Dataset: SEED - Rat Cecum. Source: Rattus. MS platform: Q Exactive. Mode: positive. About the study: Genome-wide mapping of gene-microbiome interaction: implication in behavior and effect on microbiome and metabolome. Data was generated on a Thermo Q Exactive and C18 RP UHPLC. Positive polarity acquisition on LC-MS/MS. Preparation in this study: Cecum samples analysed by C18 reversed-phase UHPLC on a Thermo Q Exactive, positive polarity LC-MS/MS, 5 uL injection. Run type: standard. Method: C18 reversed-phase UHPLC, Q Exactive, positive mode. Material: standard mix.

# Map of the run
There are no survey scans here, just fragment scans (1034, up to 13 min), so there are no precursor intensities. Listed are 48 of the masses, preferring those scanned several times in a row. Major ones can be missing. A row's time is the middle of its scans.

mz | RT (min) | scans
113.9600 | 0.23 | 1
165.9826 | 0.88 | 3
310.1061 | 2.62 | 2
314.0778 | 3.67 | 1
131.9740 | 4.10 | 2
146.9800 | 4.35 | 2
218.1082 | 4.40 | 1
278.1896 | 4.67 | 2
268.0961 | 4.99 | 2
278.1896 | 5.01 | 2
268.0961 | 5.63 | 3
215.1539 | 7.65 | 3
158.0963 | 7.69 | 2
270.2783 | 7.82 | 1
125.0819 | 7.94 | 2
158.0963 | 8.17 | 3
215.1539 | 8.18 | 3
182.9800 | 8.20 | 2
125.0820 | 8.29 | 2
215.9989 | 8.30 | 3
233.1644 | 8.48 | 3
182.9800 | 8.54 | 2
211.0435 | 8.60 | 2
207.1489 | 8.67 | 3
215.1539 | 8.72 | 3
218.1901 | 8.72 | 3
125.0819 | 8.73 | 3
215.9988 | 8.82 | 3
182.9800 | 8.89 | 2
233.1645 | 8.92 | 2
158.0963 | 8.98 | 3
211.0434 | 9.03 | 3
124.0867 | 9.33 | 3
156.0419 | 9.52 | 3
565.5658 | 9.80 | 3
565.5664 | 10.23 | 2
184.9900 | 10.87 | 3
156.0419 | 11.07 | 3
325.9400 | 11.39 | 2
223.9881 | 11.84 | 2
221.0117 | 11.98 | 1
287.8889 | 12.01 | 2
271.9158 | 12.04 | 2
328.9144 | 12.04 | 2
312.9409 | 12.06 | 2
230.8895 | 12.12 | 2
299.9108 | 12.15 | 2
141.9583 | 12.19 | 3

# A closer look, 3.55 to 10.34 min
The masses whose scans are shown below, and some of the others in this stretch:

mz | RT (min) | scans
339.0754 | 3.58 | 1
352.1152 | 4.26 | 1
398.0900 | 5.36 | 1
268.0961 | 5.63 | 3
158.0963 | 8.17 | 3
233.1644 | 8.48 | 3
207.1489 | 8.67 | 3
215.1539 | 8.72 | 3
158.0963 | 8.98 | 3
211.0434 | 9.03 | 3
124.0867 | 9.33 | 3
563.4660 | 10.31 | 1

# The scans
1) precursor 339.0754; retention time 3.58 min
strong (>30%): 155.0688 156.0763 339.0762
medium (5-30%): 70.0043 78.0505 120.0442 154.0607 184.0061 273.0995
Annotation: Likely formula C13H14N4O5S ([M+H]+, ion C13H15N4O5S+).
Peak formulas, by exact mass:
- 339.0762 C13H15N4O5S+ precursor
- 184.0061 C7H6NO3S+
- 156.0763 C6H10N3O2+
- 155.0688 C6H9N3O2+•
- 154.0607 C6H8N3O2+
- 120.0442 C7H6NO+
Candidates for C13H14N4O5S [M+H]+, with the chance of each:
- COc1cc(NS(=O)(=O)c2ccc(NC=O)cc2)nc(OC)n1 0.48
- COc1cc(OC)nc(NS(=O)(=O)c2ccc(NC=O)cc2)n1 (in silico) 0.07
- not listed 0.45

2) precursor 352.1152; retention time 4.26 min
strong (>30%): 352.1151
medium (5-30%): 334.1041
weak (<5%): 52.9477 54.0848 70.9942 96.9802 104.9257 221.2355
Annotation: Likely formula C18H19NO5 ([M+Na]+, ion C18H19NNaO5+). This ion alone may not settle the call.
Peak formulas, by exact mass:
- 352.1151 C18H19NNaO5+ precursor
- 334.1041 C18H17NNaO4+

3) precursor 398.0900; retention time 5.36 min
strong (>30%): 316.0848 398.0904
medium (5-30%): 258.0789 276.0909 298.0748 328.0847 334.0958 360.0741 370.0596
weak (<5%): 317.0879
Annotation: Formula only (level 4): ion C17H20NO8S+; adduct uncertain.
Peak formulas, by exact mass:
- 398.0904 C17H20NO8S+ precursor
- 370.0596 C15H16NO8S+
- 360.0741 C14H18NO8S+
- 328.0847 C14H18NO6S+
- 316.0848 C13H18NO6S+
- 298.0748 C13H16NO5S+
- 258.0789 C11H16NO4S+

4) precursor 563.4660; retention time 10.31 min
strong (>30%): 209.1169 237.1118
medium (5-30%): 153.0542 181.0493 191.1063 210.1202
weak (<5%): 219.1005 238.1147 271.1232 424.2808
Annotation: Likely formula C35H62O5 ([M+H]+, ion C35H63O5+).
Peak formulas, by exact mass:
- 237.1118 C13H17O4+
- 209.1169 C12H17O3+
- 191.1063 C12H15O2+
- 181.0493 C9H9O4+
- 153.0542 C8H9O3+

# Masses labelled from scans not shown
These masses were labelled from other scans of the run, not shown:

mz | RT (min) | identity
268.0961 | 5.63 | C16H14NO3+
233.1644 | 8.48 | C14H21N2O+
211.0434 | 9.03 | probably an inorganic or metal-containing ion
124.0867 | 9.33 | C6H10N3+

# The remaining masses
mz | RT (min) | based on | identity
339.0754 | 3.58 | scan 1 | probably C13H14N4O5S [M+H]+
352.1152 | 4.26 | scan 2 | probably C18H19NO5 [M+Na]+
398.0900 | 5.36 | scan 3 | C17H20NO8S+
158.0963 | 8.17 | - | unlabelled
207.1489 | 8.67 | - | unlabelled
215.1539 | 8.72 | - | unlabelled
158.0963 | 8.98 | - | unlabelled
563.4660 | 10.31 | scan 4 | probably C35H62O5 [M+H]+